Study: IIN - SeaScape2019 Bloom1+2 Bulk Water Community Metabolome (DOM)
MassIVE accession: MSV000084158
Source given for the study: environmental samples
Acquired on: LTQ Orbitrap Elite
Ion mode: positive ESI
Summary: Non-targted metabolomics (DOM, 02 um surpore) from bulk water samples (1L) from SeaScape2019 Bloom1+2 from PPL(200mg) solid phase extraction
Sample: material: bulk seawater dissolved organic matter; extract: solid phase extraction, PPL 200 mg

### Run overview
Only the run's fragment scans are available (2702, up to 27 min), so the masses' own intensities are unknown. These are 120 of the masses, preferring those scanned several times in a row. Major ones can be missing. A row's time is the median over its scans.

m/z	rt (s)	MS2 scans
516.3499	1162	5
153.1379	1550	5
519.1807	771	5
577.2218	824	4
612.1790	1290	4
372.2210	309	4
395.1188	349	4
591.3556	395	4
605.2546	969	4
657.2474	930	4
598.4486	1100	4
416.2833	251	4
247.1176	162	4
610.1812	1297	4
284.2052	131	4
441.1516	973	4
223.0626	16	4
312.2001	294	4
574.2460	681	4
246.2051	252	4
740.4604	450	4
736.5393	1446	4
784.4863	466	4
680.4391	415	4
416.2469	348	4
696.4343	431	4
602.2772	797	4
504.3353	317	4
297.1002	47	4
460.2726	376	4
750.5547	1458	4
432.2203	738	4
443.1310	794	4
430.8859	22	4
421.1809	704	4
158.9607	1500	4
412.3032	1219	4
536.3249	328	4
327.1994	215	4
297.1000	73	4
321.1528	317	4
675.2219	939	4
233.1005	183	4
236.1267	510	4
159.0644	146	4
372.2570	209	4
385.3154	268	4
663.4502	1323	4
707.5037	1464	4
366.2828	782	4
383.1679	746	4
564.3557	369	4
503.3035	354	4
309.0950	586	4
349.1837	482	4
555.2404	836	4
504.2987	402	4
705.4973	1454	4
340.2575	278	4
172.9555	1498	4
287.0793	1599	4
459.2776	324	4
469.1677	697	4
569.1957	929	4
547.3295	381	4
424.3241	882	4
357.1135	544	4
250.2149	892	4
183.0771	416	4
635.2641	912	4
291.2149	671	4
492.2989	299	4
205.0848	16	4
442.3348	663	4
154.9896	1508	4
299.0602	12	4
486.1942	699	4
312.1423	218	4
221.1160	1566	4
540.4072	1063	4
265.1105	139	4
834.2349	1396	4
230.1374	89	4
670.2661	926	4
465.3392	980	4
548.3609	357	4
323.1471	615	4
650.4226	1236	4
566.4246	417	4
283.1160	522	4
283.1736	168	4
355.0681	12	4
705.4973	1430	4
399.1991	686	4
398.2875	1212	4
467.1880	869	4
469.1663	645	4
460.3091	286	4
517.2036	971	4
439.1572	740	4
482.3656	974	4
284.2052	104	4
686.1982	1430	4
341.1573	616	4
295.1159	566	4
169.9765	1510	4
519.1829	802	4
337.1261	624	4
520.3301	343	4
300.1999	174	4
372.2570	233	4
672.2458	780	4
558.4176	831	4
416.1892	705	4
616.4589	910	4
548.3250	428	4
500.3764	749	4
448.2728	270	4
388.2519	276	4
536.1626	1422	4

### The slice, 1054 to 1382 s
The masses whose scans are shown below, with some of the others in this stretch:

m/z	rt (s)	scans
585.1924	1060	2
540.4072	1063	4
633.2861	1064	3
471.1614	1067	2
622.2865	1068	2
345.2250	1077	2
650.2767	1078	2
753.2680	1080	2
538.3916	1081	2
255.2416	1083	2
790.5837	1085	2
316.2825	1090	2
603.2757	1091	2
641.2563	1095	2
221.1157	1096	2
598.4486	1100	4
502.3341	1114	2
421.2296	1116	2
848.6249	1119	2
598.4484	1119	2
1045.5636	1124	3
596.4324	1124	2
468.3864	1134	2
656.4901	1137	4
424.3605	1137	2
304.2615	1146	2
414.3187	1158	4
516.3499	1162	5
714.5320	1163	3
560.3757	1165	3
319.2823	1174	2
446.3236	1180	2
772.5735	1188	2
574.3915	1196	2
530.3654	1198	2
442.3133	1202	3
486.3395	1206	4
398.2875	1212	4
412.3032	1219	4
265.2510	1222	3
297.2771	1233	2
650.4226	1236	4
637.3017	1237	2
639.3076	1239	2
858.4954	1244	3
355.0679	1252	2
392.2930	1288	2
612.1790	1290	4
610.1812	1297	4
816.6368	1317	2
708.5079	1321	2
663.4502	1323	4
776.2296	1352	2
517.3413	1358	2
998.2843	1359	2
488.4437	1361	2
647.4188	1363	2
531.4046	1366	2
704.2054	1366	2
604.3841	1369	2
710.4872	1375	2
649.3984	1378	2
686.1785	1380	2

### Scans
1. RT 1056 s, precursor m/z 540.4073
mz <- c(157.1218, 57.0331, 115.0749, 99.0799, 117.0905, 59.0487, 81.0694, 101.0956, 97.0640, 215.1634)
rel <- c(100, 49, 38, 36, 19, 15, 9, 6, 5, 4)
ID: C27H58NO9+; most likely C27H54O9 as [M+NH4]+. No structure assigned. Likely class: Organooxygen compounds.
Ranked candidates for C27H54O9 [M+NH4]+:
  C=CCOCC(C)OCC(C)OCC(C)OCC(C)OCC(C)OCC(C)OCC(C)OCC(C)O (in silico) (19%)
  C=CCOC(C)COC(C)COC(C)COC(C)COC(C)COC(C)COC(C)COC(C)CO (in silico) (3%)
  not listed (78%)
Fragment ions:
  215.1634 C12H23O3+
  157.1218 C9H17O2+
  117.0905 C6H13O2+
  115.0749 C6H11O2+
  101.0956 C6H13O+
  99.0799 C6H11O+
  97.0640 C6H9O+
  81.0694 C6H9+
  59.0487 C3H7O+
  57.0331 C3H5O+

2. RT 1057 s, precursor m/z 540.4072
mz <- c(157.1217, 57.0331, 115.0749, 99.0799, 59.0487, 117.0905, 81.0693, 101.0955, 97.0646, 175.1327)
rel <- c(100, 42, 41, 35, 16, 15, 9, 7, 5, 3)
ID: C27H58NO9+; most likely C27H54O9 as [M+NH4]+. No structure assigned. Likely class: Organooxygen compounds.
Ranked candidates for C27H54O9 [M+NH4]+:
  C=CCOCC(C)OCC(C)OCC(C)OCC(C)OCC(C)OCC(C)OCC(C)OCC(C)O (in silico) (19%)
  C=CCOC(C)COC(C)COC(C)COC(C)COC(C)COC(C)COC(C)COC(C)CO (in silico) (3%)
  not listed (78%)
Fragment ions:
  157.1217 C9H17O2+
  117.0905 C6H13O2+
  115.0749 C6H11O2+
  101.0955 C6H13O+
  99.0799 C6H11O+
  97.0646 C6H9O+
  81.0693 C6H9+
  59.0487 C3H7O+
  57.0331 C3H5O+

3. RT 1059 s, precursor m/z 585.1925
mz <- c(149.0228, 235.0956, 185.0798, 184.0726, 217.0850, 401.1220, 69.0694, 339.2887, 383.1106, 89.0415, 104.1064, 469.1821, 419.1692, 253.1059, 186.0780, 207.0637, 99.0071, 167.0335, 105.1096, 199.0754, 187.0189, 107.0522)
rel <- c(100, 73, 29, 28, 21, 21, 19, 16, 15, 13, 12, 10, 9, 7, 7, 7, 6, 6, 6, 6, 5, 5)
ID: C30H33O12+; most likely C30H32O12 as [M+H]+. No structure assigned. Likely class: Carboxylic acids and derivatives.
Fragment ions:
  419.1692 C22H27O8+
  401.1220 C21H21O8+
  383.1106 C21H19O7+
  253.1059 C13H17O5+
  235.0956 C13H15O4+
  217.0850 C13H13O3+
  207.0637 C11H11O4+
  199.0754 C13H11O2+
  185.0798 C9H13O4+
  167.0335 C8H7O4+
  149.0228 C8H5O3+
  99.0071 C4H3O3+
  69.0694 C5H9+

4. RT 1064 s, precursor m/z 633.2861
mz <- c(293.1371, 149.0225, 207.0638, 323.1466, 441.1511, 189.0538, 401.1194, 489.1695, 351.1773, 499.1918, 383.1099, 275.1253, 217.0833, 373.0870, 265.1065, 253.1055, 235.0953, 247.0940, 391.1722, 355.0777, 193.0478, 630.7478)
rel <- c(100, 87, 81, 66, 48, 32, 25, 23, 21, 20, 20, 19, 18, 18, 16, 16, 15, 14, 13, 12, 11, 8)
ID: Best ion formula, uncertain: C33H45O12+.
Fragment ions:
  391.1722 C21H27O7+
  383.1099 C21H19O7+
  323.1466 C17H23O6+
  293.1371 C16H21O5+
  265.1065 C14H17O5+
  253.1055 C13H17O5+
  235.0953 C13H15O4+
  207.0638 C11H11O4+
  189.0538 C11H9O3+
  149.0225 C8H5O3+

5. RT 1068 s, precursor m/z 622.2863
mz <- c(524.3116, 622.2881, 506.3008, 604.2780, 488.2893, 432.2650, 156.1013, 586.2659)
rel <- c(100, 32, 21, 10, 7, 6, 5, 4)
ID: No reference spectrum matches. Formula: undetermined. Losses from the precursor: H2O to 604.2780, H3PO4 to 524.3116. Fragments with one fitting formula: 156.1013 C8H14NO2+.

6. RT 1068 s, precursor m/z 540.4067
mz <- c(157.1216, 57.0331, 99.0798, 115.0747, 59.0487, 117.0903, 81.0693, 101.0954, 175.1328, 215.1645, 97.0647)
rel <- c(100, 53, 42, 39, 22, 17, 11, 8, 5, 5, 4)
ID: C27H58NO9+; most likely C27H54O9 as [M+NH4]+. No structure assigned. Likely class: Organooxygen compounds.
Ranked candidates for C27H54O9 [M+NH4]+:
  C=CCOCC(C)OCC(C)OCC(C)OCC(C)OCC(C)OCC(C)OCC(C)OCC(C)O (in silico) (19%)
  C=CCOC(C)COC(C)COC(C)COC(C)COC(C)COC(C)COC(C)COC(C)CO (in silico) (3%)
  not listed (78%)
Fragment ions:
  175.1328 C9H19O3+
  157.1216 C9H17O2+
  117.0903 C6H13O2+
  115.0747 C6H11O2+
  101.0954 C6H13O+
  99.0798 C6H11O+
  97.0647 C6H9O+
  81.0693 C6H9+
  59.0487 C3H7O+
  57.0331 C3H5O+

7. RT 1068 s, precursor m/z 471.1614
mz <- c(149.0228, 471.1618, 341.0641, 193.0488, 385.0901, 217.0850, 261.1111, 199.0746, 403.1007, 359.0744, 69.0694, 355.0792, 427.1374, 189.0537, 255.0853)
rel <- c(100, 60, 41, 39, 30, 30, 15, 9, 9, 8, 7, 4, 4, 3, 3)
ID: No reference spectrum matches. Ranked ion formulas (unconfirmed): C25H27O9+ 0.87. Under C25H27O9+: fragments: 403.1007 C20H19O9+, 385.0901 C20H17O8+, 359.0744 C18H15O8+, 355.0792 C19H15O7+, 341.0641 C18H13O7+, 261.1111 C15H17O4+, 217.0850 C13H13O3+, 199.0746 C13H11O2+, 193.0488 C10H9O4+, 149.0228 C8H5O3+, 69.0694 C5H9+.

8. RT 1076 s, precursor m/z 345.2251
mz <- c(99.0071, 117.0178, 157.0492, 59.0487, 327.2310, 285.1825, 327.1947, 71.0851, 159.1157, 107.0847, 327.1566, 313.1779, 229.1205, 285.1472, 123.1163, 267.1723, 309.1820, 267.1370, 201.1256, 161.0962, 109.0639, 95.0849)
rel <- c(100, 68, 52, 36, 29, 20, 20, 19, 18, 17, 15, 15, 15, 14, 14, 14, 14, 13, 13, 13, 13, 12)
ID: Best ion formula, uncertain: C18H33O6+.
Ranked candidates for C18H32O6 [M+H]+:
  bis(3-butoxypropyl) (Z)-but-2-enedioate, CCCCOCCCOC(=O)C=CC(=O)OCCCOCCCC (4%)
  bis[1-(3-methylbutoxy)ethyl] (E)-but-2-enedioate, CC(C)CCOC(C)OC(=O)C=CC(=O)OC(C)OCCC(C)C (4%)
  bis(1-pentoxyethyl) (Z)-but-2-enedioate, CCCCCOC(C)OC(=O)C=CC(=O)OC(C)OCCCCC (3%)
  not listed (89%)
Fragment ions:
  229.1205 C15H17O2+
  161.0962 C11H13O+
  159.1157 C12H15+
  157.0492 C7H9O4+
  123.1163 C9H15+
  117.0178 C4H5O4+
  109.0639 C7H9O+
  107.0847 C8H11+
  99.0071 C4H3O3+
  95.0849 C7H11+
  71.0851 C5H11+
  59.0487 C3H7O+

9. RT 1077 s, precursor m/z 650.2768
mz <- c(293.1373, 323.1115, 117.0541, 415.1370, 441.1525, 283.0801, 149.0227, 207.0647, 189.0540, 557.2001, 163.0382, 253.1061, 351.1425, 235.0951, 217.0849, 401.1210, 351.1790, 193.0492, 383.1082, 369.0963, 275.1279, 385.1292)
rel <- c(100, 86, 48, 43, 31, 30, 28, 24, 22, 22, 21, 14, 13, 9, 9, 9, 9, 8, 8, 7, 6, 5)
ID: C32H44NO13+; most likely C32H40O13 as [M+NH4]+. No structure assigned.
Fragment ions:
  557.2001 C29H33O11+
  441.1525 C24H25O8+
  415.1370 C22H23O8+
  401.1210 C21H21O8+
  369.0963 C20H17O7+
  351.1790 C19H27O6+
  351.1425 C18H23O7+
  323.1115 C16H19O7+
  293.1373 C16H21O5+
  283.0801 C13H15O7+
  253.1061 C13H17O5+
  235.0951 C13H15O4+
  217.0849 C13H13O3+
  207.0647 C11H11O4+
  193.0492 C10H9O4+
  189.0540 C11H9O3+
  163.0382 C9H7O3+
  149.0227 C8H5O3+
  117.0541 C5H9O3+

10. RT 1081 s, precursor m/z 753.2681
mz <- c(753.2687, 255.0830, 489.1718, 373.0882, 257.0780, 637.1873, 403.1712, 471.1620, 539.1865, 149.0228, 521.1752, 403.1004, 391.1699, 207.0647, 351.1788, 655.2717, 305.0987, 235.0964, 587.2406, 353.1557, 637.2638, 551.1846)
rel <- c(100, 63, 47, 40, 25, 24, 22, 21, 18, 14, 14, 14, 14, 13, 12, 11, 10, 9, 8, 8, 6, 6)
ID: C37H46NaO15+; most likely C37H46O15 as [M+Na]+. No structure assigned.
Fragment ions:
  753.2687 precursor
  637.2638 C35H41O11+
  637.1873 C31H34NaO13+
  539.1865 C27H32NaO10+
  521.1752 C27H30NaO9+
  489.1718 C23H30NaO10+
  403.1712 C20H28NaO7+
  403.1004 C20H19O9+
  391.1699 C19H28NaO7+
  373.0882 C17H18NaO8+
  353.1557 C16H26NaO7+
  351.1788 C19H27O6+
  305.0987 C14H18NaO6+
  257.0780 C13H14NaO4+
  255.0830 C10H16NaO6+
  235.0964 C13H15O4+
  207.0647 C11H11O4+
  149.0228 C8H5O3+

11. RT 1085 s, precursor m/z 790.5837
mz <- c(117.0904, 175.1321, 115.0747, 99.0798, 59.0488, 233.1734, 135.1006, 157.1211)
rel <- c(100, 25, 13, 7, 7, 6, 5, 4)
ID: [M+NH4]+ of C39H80O14, probably CC(O)COC(C)COC(C)COC(C)COC(C)COC(C)COC(C)COC(C)COC(C)COC(C)COC(C)COC(C)COC(C)CO. Likely class: Organooxygen compounds.
Ranked candidates for C39H80O14 [M+NH4]+:
  CC(O)COC(C)COC(C)COC(C)COC(C)COC(C)COC(C)COC(C)COC(C)COC(C)COC(C)COC(C)COC(C)CO (75%)
  not listed (25%)
Fragment ions:
  233.1734 C12H25O4+
  175.1321 C9H19O3+
  157.1211 C9H17O2+
  135.1006 C6H15O3+
  117.0904 C6H13O2+
  115.0747 C6H11O2+
  99.0798 C6H11O+
  59.0488 C3H7O+

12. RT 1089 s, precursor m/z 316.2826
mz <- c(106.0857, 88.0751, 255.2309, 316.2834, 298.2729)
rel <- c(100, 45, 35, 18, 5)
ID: Likely N,N-bis(2-hydroxyethyl)tetradecanamide, CCCCCCCCCCCCCC(=O)N(CCO)CCO or a close isomer (C18H37NO3, [M+H]+). Likely class: Fatty Acyls.
Fragment ions:
  316.2834 precursor
  298.2729 C18H36NO2+ loss of H2O
  255.2309 C16H31O2+ loss of C2H7NO
  106.0857 C4H12NO2+
  88.0751 C4H10NO+

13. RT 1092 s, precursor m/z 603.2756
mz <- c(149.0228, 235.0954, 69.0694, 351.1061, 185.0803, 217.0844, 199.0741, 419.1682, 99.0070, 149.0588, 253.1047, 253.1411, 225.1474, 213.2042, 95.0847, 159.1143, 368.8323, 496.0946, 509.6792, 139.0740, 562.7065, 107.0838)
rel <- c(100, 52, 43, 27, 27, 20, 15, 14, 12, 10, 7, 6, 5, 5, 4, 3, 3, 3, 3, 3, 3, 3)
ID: Best ion formula, uncertain: C32H43O11+.
Fragment ions:
  419.1682 C22H27O8+
  351.1061 C17H19O8+
  235.0954 C13H15O4+
  225.1474 C13H21O3+
  217.0844 C13H13O3+
  199.0741 C13H11O2+
  185.0803 C9H13O4+
  149.0588 C9H9O2+
  149.0228 C8H5O3+
  99.0070 C4H3O3+
  69.0694 C5H9+

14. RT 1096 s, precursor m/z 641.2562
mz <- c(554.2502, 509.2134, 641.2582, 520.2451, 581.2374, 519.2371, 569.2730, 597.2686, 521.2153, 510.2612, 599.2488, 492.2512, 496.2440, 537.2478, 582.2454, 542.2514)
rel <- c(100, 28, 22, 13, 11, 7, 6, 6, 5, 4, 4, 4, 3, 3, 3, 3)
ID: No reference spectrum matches. Ranked ion formulas (unconfirmed): C35H37N4O8+ 0.22; C29H46NaO12S+ 0.11. Losses from the precursor: C2H4O2 to 581.2374.

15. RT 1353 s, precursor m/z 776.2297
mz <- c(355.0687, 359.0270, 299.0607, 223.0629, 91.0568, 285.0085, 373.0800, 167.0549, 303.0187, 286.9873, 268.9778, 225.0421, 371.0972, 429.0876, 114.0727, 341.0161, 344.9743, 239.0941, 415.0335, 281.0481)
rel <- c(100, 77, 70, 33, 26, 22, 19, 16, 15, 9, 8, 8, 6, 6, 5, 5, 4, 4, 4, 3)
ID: Likely siloxane background ion.

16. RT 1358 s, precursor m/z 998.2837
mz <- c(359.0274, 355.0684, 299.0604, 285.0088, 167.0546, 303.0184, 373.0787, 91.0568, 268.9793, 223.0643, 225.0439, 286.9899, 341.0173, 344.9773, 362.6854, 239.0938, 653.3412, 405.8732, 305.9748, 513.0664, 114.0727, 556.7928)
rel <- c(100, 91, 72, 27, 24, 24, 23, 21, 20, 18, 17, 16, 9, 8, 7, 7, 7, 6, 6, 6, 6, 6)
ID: Likely siloxane background ion.

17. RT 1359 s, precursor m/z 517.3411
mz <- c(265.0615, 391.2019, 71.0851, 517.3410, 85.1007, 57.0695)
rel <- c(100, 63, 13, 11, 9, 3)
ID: Best ion formula, uncertain: C31H50O4P+. Likely class: Organic phosphoric acids and derivatives.
Fragment ions:
  517.3410 precursor
  391.2019 C22H32O4P+
  265.0615 C13H14O4P+
  85.1007 C6H13+
  71.0851 C5H11+

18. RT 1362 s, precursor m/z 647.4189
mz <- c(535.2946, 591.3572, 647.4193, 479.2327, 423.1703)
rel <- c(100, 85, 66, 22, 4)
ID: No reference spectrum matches. Ranked ion formulas (unconfirmed): C41H60O4P+ 0.41; C31H59N4O10+ 0.14. Losses from the precursor: C4H8 to 591.3572.

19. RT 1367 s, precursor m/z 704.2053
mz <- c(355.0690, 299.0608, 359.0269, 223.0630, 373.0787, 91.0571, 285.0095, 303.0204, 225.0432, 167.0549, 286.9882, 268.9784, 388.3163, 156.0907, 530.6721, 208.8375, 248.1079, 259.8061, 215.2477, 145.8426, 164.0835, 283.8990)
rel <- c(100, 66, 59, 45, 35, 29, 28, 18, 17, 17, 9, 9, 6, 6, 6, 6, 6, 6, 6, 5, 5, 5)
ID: Likely siloxane background ion.

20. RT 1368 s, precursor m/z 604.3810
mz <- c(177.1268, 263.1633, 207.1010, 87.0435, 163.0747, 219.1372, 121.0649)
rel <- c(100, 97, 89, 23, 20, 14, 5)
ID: [M+NH4]+ of C34H50O8, probably Cc1cc(CCC(=O)OCCOCCOCCOC(=O)CCc2cc(C)c(O)c(C(C)(C)C)c2)cc(C(C)(C)C)c1O. Likely class: Benzene and substituted derivatives.
Ranked candidates for C34H50O8 [M+NH4]+:
  Cc1cc(CCC(=O)OCCOCCOCCOC(=O)CCc2cc(C)c(O)c(C(C)(C)C)c2)cc(C(C)(C)C)c1O (84%)
  not listed (16%)
Fragment ions:
  263.1633 C16H23O3+
  219.1372 C14H19O2+
  207.1010 C12H15O3+
  177.1268 C12H17O+
  163.0747 C10H11O2+
  121.0649 C8H9O+
  87.0435 C4H7O2+

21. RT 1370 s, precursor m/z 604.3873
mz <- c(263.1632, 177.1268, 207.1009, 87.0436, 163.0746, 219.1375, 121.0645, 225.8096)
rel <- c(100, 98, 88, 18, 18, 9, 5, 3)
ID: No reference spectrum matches. Ranked ion formulas (unconfirmed): C27H58NO13+ 0.56. The first would be C27H54O13 as [M+NH4]+. Under C27H58NO13+: fragment formulas: 263.1632 C16H23O3+, 219.1375 C14H19O2+, 207.1009 C12H15O3+, 177.1268 C12H17O+, 163.0746 C10H11O2+, 121.0645 C8H9O+, 87.0436 C4H7O2+.

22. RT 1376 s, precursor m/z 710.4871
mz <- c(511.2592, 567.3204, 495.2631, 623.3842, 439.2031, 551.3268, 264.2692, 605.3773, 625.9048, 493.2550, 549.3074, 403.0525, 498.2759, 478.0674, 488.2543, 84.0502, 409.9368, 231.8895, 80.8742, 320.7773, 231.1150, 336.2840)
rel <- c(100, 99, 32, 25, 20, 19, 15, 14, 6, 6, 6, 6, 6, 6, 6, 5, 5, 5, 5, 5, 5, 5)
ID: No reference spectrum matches. Ranked ion formulas (unconfirmed): C43H69NO5P+ 0.15.

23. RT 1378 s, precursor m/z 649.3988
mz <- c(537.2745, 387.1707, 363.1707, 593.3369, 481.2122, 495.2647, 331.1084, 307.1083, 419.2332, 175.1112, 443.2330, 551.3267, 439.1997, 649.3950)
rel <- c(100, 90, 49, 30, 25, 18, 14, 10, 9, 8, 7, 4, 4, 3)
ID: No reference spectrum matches. Ranked ion formulas (unconfirmed): C40H58O5P+ 0.20. Losses from the precursor: C4H8 to 593.3369.

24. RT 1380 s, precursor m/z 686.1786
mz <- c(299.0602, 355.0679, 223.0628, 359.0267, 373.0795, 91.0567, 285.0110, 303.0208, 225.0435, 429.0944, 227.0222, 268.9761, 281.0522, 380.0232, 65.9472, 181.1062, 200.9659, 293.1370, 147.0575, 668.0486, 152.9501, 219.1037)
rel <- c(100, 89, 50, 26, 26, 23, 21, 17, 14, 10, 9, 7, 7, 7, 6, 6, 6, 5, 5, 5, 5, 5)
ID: Likely siloxane background ion.

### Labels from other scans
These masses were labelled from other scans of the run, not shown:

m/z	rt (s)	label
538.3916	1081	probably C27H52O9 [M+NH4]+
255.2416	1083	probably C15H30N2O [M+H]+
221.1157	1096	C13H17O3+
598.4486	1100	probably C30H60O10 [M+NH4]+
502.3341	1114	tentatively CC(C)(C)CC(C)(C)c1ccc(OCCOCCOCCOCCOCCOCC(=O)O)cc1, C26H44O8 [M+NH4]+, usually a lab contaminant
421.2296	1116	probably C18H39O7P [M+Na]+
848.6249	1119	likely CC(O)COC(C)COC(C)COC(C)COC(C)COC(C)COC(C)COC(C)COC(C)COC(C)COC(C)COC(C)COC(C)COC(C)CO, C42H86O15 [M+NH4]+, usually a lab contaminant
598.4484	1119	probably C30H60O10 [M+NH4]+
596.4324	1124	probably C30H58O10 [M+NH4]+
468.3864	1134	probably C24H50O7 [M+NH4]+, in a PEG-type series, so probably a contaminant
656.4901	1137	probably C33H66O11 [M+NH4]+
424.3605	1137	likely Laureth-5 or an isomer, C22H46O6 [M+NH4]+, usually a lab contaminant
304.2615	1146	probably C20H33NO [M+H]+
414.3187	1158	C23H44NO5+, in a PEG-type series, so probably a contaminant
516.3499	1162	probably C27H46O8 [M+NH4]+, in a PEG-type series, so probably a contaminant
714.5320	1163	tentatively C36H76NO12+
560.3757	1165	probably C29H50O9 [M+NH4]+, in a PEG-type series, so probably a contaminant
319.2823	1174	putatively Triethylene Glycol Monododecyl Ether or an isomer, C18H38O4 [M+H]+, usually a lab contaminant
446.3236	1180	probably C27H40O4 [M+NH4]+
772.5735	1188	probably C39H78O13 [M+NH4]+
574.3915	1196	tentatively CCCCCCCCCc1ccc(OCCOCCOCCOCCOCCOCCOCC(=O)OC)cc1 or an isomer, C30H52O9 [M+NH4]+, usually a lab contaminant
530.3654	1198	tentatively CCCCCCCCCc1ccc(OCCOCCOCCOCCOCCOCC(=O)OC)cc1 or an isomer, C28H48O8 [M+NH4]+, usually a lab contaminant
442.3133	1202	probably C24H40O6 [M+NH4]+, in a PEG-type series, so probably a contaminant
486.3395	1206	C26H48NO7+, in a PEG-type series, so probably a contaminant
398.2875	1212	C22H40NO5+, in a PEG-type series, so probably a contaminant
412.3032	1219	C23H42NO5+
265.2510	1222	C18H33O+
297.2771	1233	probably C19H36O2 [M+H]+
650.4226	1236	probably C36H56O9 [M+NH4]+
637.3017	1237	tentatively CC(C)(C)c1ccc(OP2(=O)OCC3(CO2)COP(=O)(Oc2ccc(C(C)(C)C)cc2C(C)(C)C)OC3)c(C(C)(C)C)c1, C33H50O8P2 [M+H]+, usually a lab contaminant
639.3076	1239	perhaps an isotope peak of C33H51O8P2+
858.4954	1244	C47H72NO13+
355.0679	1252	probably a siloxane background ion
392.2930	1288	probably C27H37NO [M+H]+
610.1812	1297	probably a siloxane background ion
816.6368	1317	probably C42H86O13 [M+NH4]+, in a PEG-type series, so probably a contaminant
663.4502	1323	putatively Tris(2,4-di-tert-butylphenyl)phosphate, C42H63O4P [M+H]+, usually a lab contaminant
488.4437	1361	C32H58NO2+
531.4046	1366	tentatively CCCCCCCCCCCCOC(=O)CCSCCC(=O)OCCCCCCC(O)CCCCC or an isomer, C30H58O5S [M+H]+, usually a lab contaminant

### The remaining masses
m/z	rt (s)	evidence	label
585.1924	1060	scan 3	probably C30H32O12 [M+H]+
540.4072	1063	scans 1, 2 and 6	probably C27H54O9 [M+NH4]+
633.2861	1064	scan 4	tentatively C33H45O12+
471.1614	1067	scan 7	unassigned
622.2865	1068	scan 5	unassigned
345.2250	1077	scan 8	tentatively C18H33O6+
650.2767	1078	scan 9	probably C32H40O13 [M+NH4]+
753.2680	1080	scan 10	probably C37H46O15 [M+Na]+
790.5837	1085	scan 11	likely CC(O)COC(C)COC(C)COC(C)COC(C)COC(C)COC(C)COC(C)COC(C)COC(C)COC(C)COC(C)COC(C)CO, C39H80O14 [M+NH4]+, usually a lab contaminant
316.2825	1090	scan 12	likely N,N-bis(2-hydroxyethyl)tetradecanamide or an isomer, C18H37NO3 [M+H]+, usually a lab contaminant
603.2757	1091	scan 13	tentatively C32H43O11+
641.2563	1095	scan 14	unassigned
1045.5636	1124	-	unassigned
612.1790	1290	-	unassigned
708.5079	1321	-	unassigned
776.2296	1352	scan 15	probably a siloxane background ion
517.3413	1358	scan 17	tentatively C31H50O4P+
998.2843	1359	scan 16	probably a siloxane background ion
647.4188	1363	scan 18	unassigned
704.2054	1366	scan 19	probably a siloxane background ion
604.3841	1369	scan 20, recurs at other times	likely Cc1cc(CCC(=O)OCCOCCOCCOC(=O)CCc2cc(C)c(O)c(C(C)(C)C)c2)cc(C(C)(C)C)c1O, C34H50O8 [M+NH4]+, usually a lab contaminant (perhaps background, or a peak's tail)
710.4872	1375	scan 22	unassigned
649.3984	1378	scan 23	unassigned
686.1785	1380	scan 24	probably a siloxane background ion